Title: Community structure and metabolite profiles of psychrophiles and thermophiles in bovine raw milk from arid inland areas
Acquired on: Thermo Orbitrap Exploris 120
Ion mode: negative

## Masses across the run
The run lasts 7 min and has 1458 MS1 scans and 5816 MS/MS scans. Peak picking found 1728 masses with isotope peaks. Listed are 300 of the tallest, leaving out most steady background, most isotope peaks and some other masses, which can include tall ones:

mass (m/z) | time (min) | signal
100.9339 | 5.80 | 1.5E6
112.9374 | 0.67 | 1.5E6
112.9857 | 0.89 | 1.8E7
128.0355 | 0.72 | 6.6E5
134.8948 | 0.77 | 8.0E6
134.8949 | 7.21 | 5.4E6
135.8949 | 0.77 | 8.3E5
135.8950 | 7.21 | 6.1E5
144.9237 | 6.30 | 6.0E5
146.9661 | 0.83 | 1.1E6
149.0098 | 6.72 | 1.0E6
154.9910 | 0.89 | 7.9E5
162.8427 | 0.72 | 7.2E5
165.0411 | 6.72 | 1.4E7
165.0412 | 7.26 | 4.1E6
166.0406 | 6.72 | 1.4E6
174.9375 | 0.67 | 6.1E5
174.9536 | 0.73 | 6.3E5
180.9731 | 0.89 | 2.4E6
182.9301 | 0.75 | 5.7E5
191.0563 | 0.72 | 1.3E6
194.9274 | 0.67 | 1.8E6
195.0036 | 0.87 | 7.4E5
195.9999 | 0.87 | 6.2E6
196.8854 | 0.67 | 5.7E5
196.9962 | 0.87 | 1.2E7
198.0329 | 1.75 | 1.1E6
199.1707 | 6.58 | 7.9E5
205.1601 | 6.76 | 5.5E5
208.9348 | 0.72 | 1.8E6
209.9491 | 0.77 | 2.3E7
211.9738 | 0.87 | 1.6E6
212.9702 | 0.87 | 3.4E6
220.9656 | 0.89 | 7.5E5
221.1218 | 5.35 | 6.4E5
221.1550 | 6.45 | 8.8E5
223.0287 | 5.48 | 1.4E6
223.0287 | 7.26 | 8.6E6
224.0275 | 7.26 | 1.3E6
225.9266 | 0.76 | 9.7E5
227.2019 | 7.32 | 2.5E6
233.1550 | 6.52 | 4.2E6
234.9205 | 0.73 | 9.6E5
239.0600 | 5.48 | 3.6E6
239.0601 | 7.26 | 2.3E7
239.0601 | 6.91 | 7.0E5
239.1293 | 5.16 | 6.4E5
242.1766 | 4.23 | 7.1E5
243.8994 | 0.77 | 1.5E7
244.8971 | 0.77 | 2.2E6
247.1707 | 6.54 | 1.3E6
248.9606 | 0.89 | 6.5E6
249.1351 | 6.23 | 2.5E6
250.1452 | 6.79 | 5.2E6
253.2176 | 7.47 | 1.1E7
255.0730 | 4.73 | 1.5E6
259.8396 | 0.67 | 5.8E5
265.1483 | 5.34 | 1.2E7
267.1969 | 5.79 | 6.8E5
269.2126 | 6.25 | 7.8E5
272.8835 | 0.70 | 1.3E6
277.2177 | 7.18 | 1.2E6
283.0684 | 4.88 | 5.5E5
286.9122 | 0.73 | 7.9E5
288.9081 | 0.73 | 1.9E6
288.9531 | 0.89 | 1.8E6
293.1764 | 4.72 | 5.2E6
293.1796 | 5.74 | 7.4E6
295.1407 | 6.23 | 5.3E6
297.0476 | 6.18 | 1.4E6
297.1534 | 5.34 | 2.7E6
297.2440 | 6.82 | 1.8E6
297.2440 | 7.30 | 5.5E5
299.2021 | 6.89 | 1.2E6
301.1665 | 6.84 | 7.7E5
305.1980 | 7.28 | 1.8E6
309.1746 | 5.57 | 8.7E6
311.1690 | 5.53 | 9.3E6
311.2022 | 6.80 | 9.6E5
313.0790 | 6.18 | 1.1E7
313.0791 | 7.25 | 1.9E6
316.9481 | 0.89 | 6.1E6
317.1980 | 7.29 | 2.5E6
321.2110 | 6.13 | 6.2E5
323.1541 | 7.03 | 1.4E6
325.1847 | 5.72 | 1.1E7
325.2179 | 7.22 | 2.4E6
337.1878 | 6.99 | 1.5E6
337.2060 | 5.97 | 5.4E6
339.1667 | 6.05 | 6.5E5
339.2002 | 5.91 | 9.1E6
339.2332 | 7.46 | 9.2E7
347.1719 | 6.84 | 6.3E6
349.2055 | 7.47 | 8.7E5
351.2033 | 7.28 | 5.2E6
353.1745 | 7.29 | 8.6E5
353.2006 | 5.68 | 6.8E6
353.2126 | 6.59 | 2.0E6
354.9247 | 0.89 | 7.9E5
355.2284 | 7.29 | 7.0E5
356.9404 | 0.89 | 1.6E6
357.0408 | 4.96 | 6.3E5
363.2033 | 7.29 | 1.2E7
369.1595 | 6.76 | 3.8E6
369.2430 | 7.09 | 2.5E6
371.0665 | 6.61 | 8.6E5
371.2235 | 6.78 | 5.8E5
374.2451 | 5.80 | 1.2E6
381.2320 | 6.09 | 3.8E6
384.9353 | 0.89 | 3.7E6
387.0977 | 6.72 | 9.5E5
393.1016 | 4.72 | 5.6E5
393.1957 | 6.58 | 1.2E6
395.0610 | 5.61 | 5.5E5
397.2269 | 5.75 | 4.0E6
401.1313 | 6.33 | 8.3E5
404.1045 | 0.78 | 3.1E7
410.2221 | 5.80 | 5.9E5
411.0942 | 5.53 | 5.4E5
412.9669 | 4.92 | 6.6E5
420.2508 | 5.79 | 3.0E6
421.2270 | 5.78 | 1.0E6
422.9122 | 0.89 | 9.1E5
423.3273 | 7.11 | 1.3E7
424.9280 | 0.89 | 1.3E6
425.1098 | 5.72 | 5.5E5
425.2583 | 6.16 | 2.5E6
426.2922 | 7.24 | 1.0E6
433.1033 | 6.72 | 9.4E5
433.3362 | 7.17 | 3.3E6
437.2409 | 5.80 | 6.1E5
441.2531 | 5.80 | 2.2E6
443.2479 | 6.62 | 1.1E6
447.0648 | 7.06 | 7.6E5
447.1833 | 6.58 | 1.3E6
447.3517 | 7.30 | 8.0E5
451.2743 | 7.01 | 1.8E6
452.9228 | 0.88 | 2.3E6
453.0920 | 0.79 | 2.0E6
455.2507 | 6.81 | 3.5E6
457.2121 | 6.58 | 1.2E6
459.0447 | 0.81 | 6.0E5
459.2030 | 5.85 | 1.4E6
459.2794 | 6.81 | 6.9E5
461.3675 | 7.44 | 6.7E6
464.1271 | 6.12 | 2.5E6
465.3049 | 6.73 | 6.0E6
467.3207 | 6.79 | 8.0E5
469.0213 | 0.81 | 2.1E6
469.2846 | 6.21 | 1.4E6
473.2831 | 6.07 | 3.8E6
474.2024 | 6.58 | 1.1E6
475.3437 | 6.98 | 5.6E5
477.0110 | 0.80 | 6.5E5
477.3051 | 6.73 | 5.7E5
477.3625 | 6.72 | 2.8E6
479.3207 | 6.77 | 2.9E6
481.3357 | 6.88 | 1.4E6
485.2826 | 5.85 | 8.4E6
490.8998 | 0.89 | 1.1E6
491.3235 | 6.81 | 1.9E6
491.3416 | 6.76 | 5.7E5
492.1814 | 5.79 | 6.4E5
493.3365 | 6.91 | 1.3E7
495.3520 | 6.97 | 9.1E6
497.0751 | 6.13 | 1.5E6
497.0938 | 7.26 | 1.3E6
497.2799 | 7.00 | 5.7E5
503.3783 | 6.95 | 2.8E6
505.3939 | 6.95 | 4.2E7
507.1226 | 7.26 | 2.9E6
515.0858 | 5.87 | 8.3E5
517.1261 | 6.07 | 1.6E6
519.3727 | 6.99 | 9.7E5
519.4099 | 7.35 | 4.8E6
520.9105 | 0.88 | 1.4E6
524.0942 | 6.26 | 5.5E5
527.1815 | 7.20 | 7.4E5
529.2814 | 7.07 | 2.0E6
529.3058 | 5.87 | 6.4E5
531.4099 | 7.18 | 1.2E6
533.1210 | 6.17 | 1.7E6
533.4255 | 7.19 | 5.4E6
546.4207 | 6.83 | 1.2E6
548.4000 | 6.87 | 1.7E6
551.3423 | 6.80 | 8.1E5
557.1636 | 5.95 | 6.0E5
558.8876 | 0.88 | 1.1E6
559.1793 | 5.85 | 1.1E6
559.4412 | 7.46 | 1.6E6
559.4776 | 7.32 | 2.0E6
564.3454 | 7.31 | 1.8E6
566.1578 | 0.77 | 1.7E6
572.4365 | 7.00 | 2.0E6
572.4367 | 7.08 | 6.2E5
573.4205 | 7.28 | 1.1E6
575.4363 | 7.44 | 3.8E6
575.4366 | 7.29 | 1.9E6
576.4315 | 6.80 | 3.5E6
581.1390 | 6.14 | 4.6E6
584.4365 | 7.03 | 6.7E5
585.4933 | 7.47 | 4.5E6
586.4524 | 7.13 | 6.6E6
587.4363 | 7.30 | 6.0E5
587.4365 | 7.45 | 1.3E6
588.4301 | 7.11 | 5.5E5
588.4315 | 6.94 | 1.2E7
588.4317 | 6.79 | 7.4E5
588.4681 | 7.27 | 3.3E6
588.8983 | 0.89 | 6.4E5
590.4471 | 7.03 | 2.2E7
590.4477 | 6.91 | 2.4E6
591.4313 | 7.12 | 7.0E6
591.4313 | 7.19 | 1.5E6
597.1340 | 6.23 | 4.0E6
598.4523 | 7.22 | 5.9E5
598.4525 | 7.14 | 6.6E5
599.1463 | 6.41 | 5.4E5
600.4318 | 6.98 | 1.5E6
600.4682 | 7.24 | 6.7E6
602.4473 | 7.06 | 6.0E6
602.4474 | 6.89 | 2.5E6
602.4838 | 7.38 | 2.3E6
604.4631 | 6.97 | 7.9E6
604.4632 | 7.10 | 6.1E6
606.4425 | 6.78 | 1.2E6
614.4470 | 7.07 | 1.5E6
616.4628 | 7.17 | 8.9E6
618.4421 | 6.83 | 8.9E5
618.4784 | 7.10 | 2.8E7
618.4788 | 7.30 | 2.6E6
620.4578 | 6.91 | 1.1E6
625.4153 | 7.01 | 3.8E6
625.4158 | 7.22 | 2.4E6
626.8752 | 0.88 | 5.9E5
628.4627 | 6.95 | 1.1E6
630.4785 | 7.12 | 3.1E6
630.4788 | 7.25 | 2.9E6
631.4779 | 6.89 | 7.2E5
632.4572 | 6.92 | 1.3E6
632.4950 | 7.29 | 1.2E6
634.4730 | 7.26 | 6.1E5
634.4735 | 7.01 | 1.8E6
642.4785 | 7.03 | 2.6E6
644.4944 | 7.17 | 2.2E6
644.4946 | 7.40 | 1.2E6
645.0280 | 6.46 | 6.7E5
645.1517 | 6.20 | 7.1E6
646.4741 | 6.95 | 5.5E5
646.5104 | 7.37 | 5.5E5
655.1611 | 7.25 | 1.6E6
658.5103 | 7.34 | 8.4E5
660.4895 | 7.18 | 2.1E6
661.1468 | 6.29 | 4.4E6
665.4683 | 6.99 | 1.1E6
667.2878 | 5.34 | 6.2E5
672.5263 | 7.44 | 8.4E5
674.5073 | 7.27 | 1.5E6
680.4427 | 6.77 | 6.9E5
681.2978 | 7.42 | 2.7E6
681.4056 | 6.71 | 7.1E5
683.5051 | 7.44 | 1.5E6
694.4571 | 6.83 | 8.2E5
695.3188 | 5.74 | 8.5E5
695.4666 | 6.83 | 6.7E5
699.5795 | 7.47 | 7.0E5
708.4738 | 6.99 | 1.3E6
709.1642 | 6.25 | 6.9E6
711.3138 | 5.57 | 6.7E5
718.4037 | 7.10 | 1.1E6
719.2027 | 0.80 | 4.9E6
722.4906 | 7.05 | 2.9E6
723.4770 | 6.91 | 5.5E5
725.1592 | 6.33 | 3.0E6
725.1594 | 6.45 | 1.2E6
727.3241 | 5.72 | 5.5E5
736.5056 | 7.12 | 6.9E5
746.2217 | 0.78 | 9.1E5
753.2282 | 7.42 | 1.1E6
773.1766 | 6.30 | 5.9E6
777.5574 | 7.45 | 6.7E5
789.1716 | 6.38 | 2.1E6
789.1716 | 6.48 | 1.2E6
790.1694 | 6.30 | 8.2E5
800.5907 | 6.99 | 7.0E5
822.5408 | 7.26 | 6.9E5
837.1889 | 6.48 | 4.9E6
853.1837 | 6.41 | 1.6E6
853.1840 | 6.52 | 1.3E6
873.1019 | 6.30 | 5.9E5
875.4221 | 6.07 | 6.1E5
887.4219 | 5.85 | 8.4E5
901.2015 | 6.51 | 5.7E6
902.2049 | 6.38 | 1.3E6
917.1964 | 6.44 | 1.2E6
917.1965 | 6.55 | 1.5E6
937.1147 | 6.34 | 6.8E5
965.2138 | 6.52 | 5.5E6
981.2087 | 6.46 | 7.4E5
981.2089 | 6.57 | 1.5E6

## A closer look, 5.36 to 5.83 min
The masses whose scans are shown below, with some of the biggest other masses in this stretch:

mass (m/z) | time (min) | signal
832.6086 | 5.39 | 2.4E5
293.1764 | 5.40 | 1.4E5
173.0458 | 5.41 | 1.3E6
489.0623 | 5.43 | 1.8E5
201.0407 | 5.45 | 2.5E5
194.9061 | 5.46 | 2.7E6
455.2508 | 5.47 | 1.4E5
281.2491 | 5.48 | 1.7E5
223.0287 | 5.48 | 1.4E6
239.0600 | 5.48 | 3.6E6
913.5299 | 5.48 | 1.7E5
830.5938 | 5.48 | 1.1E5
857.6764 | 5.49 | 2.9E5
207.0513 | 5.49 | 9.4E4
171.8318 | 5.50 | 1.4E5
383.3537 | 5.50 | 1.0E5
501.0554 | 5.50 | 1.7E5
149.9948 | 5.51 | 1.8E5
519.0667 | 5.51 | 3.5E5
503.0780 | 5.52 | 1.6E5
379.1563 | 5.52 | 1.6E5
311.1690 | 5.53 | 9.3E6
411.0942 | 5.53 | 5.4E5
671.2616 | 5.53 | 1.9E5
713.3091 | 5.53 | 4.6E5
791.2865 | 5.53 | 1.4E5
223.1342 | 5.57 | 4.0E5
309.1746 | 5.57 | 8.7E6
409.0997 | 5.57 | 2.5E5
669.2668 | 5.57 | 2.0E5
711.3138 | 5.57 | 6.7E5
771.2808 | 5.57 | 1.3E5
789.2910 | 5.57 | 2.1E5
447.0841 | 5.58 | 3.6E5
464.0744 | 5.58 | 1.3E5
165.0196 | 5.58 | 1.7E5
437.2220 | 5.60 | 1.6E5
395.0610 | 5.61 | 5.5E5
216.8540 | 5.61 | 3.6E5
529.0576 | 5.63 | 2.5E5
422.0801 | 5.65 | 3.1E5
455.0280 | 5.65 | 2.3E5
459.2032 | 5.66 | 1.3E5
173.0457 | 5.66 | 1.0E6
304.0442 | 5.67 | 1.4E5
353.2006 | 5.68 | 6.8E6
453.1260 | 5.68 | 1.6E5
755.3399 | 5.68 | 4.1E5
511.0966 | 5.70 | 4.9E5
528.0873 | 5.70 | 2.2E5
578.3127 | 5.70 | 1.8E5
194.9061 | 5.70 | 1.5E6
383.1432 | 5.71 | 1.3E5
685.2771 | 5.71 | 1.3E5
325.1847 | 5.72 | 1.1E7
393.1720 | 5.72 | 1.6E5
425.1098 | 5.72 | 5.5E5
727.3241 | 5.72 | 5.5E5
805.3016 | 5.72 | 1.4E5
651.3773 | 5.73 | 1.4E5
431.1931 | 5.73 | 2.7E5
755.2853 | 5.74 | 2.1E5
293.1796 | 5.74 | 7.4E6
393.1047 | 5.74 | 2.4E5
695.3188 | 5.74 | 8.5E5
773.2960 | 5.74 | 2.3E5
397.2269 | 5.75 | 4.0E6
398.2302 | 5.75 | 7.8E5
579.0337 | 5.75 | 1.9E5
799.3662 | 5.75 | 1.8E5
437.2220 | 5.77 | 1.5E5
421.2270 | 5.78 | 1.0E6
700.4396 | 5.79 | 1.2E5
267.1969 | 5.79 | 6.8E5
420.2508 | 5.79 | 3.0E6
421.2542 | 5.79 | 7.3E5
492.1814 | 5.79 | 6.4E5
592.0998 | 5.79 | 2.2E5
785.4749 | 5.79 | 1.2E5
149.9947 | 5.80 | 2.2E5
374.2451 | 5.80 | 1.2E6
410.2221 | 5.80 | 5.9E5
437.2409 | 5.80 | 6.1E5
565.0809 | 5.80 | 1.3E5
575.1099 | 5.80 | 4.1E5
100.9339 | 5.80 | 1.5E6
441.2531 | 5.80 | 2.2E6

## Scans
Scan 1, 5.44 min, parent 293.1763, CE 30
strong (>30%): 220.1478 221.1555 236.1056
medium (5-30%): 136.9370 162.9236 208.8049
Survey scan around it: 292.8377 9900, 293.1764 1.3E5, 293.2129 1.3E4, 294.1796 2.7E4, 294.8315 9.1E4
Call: Likely formula C17H26O4 ([M-H]-, ion C17H25O4-).
Peaks:
- 220.1478 = C14H20O2-•
- 221.1555 = C14H21O2- loss of C3H4O2
- 236.1056 = C13H16O4-•
Chance of each structure for C17H26O4 [M-H]-:
- CC(C)(C)C1=CC(O)(CCC(=O)O)C=C(C(C)(C)C)C1=O (36%)
- CCOC(=O)C1=CC(O)(C(C)(C)C)C(=O)C(C(C)(C)C)=C1 (4%)
- (3,5-ditert-butyl-4-hydroxyphenyl) 3-hydroxypropanoate, CC(C)(C)c1cc(OC(=O)CCO)cc(C(C)(C)C)c1O (4%)
- not listed (56%)

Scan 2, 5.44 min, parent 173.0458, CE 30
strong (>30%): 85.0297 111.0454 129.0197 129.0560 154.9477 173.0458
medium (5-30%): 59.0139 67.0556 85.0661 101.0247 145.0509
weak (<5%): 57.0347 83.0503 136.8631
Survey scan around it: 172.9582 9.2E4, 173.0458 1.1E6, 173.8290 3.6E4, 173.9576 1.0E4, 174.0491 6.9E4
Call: Ion formula C7H9O5-; adduct and structure open.
Peaks:
- 57.0347 = C3H5O-
- 59.0139 = C2H3O2-
- 67.0556 = C5H7-
- 83.0503 = C5H7O- loss of C2H2O4
- 85.0297 = C4H5O2- loss of C3H4O3
- 85.0661 = C5H9O- loss of C2O4
- 101.0247 = C4H5O3- loss of C3H4O2
- 111.0454 = C6H7O2- loss of CH2O3
- 129.0197 = C5H5O4- loss of C2H4O
- 129.0560 = C6H9O3- loss of CO2
- 145.0509 = C6H9O4- loss of CO
- 173.0458 = C7H9O5- (precursor)

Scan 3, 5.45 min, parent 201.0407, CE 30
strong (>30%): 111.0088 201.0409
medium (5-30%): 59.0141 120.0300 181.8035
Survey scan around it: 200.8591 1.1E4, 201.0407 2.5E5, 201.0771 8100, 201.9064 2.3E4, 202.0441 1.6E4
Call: Ion formula C8H9O6-; adduct and structure open.
Peaks:
- 59.0141 = C2H3O2-
- 111.0088 = C5H3O3- loss of C3H6O3
- 201.0409 = C8H9O6- (precursor)
Chance of each structure for C8H10O6 [M-H]-:
- 2-[2-(2-ethoxy-2-oxoethyl)-3-oxooxiran-2-yl]acetic acid, CCOC(=O)CC1(CC(=O)O)OC1=O (33%)
- 2-(1,2-dihydroxypropyl)-1,3-dioxepine-4,7-dione, CC(O)C(O)C1OC(=O)C=CC(=O)O1 (15%)
- [5-(2-hydroxyethyl)-2-oxo-1,3-dioxol-4-yl]methyl acetate, CC(=O)OCc1oc(=O)oc1CCO (14%)
- not listed (38%)

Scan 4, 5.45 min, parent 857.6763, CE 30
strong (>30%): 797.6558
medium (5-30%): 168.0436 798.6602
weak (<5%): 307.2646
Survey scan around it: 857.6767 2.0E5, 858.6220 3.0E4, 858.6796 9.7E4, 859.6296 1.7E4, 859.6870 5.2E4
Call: Lipid: SM 42:2;O2 (C47H93N2O6P, [M+HCOO]-).
Peaks:
- 168.0436 = C4H11NO4P-
- 797.6558 = C46H90N2O6P- loss of C2H4O2

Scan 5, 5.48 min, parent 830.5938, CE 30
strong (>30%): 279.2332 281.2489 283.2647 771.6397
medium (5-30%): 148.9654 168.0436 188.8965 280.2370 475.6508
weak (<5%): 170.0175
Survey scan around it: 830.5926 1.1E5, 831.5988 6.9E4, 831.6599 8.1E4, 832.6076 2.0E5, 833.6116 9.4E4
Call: Likely formula C44H84NO8P ([M+HCOO]-, ion C45H85NO10P-).
Peaks:
- 148.9654 = C3H2O5P-
- 168.0436 = C4H11NO4P-
- 279.2332 = C18H31O2-
- 281.2489 = C18H33O2-
- 283.2647 = C18H35O2-

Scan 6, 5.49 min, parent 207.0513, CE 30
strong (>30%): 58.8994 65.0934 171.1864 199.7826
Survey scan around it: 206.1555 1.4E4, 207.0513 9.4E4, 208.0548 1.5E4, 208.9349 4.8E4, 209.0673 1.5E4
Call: Tentative composition C7H11O7-. Some main peaks are unassigned, so the spectrum may be mixed.

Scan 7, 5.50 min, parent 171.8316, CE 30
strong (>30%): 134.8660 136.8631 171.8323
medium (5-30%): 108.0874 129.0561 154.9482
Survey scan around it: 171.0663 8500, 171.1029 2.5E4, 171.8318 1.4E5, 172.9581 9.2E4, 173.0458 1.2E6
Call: Likely inorganic or metal-containing ion. A better scan would help confirm this.

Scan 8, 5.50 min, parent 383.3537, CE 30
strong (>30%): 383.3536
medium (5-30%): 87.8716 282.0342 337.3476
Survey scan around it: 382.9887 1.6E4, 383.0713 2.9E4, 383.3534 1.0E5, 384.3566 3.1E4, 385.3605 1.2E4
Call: Ion formula C24H47O3-; adduct and structure open. Likely class: Fatty Acyls.
Peaks:
- 337.3476 = C23H45O- loss of CH2O2
- 383.3536 = C24H47O3- (precursor)

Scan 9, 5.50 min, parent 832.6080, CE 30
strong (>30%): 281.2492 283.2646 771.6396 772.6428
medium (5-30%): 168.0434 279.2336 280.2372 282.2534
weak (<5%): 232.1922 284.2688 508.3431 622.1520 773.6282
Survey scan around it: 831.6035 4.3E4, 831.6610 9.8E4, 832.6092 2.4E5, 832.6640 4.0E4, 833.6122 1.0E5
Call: Lipid PC 36:1 (C44H86NO8P, [M+HCOO]-); chains and positions are not fixed.
Peaks:
- 168.0434 = C4H11NO4P-
- 279.2336 = C18H31O2-
- 281.2492 = C18H33O2-
- 283.2646 = C18H35O2-
- 508.3431 = C25H51NO7P-

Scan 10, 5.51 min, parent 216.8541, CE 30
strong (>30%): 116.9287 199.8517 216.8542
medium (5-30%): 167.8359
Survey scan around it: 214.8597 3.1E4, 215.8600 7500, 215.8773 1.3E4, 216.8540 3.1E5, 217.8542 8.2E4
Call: Likely inorganic or metal-containing ion. A better scan would help confirm this.

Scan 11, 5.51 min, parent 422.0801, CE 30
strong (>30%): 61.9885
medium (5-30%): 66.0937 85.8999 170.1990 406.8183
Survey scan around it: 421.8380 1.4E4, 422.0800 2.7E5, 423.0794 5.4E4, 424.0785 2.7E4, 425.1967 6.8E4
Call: Tentative formulas, best first: C11H20NO16-, score 0.12. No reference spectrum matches.

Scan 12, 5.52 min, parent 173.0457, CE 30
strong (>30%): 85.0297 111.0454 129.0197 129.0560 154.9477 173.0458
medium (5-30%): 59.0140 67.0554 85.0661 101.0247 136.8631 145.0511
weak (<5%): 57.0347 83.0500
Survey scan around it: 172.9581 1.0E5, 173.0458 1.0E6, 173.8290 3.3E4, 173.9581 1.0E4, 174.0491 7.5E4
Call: Ion formula C7H9O5-; adduct and structure open.
Peaks:
- 57.0347 = C3H5O-
- 59.0140 = C2H3O2-
- 67.0554 = C5H7-
- 83.0500 = C5H7O- loss of C2H2O4
- 85.0297 = C4H5O2- loss of C3H4O3
- 85.0661 = C5H9O- loss of C2O4
- 101.0247 = C4H5O3- loss of C3H4O2
- 111.0454 = C6H7O2- loss of CH2O3
- 129.0197 = C5H5O4- loss of C2H4O
- 129.0560 = C6H9O3- loss of CO2
- 145.0511 = C6H9O4- loss of CO
- 173.0458 = C7H9O5- (precursor)

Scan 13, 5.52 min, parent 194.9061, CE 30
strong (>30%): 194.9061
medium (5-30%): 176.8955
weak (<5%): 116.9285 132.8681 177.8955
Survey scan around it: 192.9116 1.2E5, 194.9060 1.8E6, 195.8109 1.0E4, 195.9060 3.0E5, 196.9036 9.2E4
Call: Likely inorganic or metal-containing ion.

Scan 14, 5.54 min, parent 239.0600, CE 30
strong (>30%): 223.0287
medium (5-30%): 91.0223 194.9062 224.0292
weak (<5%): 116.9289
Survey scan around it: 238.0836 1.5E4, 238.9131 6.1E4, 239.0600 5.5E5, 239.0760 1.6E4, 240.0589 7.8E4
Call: Tentative formulas, best first: C8H15O6S-, score 0.66; C11H12ClN2O2-, score 0.29. Top candidate: [M-H]- of C8H16O6S. Under C8H15O6S-: fragment formulas: 223.0287 C7H11O6S-, 91.0223 C3H7OS-. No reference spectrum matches.

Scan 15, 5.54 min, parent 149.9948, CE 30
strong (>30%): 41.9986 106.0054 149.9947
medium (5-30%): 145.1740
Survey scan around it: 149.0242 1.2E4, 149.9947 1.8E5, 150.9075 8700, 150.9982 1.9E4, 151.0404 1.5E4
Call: Tentative composition C5N3O3-.

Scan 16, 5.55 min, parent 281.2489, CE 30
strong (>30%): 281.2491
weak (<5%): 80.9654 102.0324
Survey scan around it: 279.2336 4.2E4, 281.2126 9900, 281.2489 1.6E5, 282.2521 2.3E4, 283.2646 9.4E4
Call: Ion formula C18H33O2-; adduct and structure open. A better scan would help confirm this.

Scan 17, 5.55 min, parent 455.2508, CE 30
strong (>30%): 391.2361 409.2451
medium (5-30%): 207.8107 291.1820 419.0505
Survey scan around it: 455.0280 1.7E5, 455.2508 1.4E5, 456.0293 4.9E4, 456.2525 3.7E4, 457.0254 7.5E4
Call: Losses from the precursor: CH2O2 to 409.2451, CH2O2 + H2O to 391.2361. Tentative formulas, best first: C20H39O11-, score 0.85. Under C20H39O11-: fragments: 409.2451 C19H37O9-, 391.2361 C19H35O8-, 291.1820 C14H27O6-. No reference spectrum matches. The spectrum may be mixed.

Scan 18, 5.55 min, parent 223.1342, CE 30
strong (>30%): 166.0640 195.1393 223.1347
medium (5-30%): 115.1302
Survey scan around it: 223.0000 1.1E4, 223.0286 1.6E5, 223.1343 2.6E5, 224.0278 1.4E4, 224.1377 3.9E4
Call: Likely formula C13H20O3 ([M-H]-, ion C13H19O3-).
Peaks:
- 166.0640 = C9H10O3-•
- 195.1393 = C12H19O2- loss of CO
- 223.1347 = C13H19O3- (precursor)

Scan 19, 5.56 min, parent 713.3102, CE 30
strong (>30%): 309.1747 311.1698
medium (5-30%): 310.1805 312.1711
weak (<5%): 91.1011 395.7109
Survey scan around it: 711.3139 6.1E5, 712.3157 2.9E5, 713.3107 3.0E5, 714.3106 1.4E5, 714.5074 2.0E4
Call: Tentative formulas, best first: C40H45N2O10-, score 0.22. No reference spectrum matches.

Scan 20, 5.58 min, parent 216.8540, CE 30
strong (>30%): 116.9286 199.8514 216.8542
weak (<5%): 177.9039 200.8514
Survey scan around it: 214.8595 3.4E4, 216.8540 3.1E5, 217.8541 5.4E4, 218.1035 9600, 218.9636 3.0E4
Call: Likely inorganic or metal-containing ion.

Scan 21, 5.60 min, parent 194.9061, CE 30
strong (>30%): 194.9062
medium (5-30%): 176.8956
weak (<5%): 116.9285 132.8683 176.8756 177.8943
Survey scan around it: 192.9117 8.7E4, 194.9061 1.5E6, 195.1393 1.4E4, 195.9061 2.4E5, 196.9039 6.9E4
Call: Likely inorganic or metal-containing ion.

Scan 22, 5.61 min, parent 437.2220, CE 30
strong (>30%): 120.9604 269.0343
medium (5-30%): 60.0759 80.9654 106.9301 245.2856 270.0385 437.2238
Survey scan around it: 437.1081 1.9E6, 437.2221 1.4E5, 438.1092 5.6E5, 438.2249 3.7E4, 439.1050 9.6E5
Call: Tentative formulas, best first: C20H37O8S-, score 0.12. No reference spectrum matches. The spectrum may be mixed.

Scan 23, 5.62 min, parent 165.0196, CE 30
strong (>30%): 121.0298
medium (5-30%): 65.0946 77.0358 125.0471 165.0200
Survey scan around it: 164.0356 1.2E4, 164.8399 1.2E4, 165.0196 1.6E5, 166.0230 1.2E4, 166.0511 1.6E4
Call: Likely formula C8H6O4 ([M-H]-, ion C8H5O4-).
Peaks:
- 121.0298 = C7H5O2- loss of CO2
- 165.0200 = C8H5O4- (precursor)
Chance of each structure for C8H6O4 [M-H]-:
- Terephthalic acid, O=C(O)c1ccc(C(=O)O)cc1 (41%)
- not listed (59%)

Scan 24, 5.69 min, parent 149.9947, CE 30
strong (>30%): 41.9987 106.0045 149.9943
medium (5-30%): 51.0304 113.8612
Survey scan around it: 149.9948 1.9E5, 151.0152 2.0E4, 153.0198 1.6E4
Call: Tentative composition C5N3O3-.

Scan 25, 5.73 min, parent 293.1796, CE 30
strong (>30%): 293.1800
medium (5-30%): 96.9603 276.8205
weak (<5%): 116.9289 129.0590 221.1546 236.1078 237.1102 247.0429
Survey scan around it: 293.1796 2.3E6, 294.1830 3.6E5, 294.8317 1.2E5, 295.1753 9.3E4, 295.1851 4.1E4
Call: [M-H]- of C14H30O4S; a weak lead is Myristyl sulfate, CCCCCCCCCCCCCCOS(=O)(=O)O or something close to it. A better scan would help confirm this.
Peaks:
- 96.9603 = HO4S-
- 221.1546 = C14H21O2-
- 293.1800 = C14H29O4S- (precursor)

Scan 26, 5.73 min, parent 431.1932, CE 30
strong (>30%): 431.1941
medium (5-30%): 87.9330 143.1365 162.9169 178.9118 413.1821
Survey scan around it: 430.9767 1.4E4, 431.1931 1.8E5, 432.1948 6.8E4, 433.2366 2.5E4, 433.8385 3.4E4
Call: Tentative composition C20H31O10-. A better scan would help confirm this.

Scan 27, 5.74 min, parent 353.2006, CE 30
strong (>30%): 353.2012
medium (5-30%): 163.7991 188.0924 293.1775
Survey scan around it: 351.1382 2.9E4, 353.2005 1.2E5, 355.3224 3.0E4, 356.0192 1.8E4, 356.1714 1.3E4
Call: Tentative composition C16H33O6S-. A better scan would help confirm this.

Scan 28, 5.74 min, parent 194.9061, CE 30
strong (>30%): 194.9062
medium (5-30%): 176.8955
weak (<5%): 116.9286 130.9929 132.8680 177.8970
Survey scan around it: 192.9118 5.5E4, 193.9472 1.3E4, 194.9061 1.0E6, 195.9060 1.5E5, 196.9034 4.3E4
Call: Likely inorganic or metal-containing ion.

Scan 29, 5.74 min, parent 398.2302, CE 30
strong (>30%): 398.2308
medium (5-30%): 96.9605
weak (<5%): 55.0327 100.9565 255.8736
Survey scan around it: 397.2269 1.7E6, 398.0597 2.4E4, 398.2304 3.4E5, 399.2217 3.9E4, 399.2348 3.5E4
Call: Tentative composition C18H37O7S-. The selected precursor is its M+1 isotope peak.

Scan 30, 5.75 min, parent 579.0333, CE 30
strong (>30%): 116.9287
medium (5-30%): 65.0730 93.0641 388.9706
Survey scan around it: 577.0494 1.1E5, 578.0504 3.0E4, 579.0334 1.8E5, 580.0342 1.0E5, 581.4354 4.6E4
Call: Likely inorganic or metal-containing ion.

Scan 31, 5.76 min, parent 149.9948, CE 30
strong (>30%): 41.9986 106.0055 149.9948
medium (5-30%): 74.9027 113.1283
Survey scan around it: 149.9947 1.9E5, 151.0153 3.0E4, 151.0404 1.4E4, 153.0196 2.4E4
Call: Tentative composition C5N3O3-.

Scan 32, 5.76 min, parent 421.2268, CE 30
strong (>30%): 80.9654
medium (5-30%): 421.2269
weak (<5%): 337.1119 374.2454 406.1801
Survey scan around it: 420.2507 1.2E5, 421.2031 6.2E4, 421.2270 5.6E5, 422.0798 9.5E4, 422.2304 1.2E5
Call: Likely formula C20H38O7S ([M-H]-, ion C20H37O7S-). Likely class: Fatty Acyls.
Peaks:
- 80.9654 = HO3S-
- 421.2269 = C20H37O7S- (precursor)

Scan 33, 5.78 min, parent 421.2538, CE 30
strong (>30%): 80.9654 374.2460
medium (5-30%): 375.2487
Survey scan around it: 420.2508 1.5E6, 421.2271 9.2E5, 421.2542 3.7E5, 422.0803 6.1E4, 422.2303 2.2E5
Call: Ion formula C22H34N3O5-; adduct and structure open. The selected precursor is its M+1 isotope peak. The spectrum may be mixed.

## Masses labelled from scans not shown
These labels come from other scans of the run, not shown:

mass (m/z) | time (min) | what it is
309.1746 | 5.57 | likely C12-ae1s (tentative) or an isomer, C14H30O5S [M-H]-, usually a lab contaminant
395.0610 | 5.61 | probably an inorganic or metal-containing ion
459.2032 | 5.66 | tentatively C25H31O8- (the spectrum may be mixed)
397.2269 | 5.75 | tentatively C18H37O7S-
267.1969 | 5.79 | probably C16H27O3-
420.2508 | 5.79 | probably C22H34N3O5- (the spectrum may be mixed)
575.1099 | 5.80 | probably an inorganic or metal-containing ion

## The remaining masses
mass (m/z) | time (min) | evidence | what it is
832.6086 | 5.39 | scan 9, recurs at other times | PC 36:1, C44H86NO8P [M+HCOO]- (perhaps background, or a peak's tail)
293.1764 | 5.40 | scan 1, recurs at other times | probably C17H26O4 [M-H]- (perhaps background, or a peak's tail)
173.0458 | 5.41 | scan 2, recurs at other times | C7H9O5- (perhaps background, or a peak's tail)
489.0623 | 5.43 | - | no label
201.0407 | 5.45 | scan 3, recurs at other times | C8H9O6- (perhaps background, or a peak's tail)
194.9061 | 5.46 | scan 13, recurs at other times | probably an inorganic or metal-containing ion (perhaps background, or a peak's tail)
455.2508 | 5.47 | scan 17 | no label
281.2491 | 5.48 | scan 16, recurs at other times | probably C18H33O2- (perhaps background, or a peak's tail)
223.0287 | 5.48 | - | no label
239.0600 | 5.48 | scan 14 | no label
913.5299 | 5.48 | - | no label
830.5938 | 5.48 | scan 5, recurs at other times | probably C44H84NO8P [M+HCOO]- (perhaps background, or a peak's tail)
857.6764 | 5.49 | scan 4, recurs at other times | SM 42:2;O2, C47H93N2O6P [M+HCOO]- (perhaps background, or a peak's tail)
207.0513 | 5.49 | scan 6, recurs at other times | tentatively C7H11O7- (the spectrum may be mixed) (perhaps background, or a peak's tail)
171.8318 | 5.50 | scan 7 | probably an inorganic or metal-containing ion
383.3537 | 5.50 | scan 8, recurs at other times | C24H47O3- (perhaps background, or a peak's tail)
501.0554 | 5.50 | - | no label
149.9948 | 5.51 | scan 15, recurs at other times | tentatively C5N3O3- (perhaps background, or a peak's tail)
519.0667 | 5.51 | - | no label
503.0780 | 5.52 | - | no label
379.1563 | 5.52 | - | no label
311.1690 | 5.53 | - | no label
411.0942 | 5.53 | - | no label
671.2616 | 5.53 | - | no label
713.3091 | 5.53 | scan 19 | no label
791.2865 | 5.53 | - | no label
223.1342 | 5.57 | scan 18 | probably C13H20O3 [M-H]-
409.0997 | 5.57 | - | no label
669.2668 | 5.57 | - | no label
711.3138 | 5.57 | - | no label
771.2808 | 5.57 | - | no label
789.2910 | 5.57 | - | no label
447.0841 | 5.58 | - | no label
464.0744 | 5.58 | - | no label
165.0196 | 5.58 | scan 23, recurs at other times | probably C8H6O4 [M-H]- (perhaps background, or a peak's tail)
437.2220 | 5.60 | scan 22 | no label
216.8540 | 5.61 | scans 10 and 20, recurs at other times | probably an inorganic or metal-containing ion (perhaps background, or a peak's tail)
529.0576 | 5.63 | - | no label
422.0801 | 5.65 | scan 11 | no label
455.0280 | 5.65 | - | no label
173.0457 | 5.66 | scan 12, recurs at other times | C7H9O5- (perhaps background, or a peak's tail)
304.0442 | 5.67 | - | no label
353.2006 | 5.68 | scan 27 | tentatively C16H33O6S-
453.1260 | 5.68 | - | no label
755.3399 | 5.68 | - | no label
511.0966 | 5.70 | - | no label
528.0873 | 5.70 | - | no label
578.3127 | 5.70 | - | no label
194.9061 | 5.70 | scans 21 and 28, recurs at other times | probably an inorganic or metal-containing ion (perhaps background, or a peak's tail)
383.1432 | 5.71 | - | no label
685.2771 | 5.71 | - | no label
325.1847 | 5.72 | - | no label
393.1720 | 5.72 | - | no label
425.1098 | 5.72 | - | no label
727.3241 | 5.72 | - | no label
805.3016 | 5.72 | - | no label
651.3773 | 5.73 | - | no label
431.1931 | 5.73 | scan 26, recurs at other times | tentatively C20H31O10- (perhaps background, or a peak's tail)
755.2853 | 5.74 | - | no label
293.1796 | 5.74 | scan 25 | tentatively Myristyl sulfate or an isomer, C14H30O4S [M-H]-, usually a lab contaminant
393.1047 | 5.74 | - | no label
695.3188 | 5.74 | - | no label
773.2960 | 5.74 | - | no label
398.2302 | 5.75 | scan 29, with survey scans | probably an isotope peak of 397.2269
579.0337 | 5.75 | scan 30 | probably an inorganic or metal-containing ion
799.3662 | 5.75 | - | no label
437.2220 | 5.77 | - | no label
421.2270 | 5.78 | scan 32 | probably C20H38O7S [M-H]-
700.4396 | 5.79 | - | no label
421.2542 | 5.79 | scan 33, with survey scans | probably an isotope peak of 420.2508
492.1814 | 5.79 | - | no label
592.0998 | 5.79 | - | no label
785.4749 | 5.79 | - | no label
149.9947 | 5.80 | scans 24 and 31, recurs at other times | tentatively C5N3O3- (perhaps background, or a peak's tail)
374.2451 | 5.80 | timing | probably [M-H]- of the molecule that gives 420.2508 (C21H33N3O3)
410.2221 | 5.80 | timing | probably [M+Cl]- of the molecule that gives 420.2508 (C21H33N3O3)
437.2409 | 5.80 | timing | probably [M+NO3]- of the molecule that gives 420.2508 (C21H33N3O3)
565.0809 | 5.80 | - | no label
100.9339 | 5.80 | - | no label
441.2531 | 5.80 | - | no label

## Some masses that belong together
- At 5.79 min, 4 masses probably come from one molecule, C21H33N3O3: 420.2508 [M+HCOO]-, 374.2451 [M-H]-, 410.2221 [M+Cl]- and 437.2409 [M+NO3]-.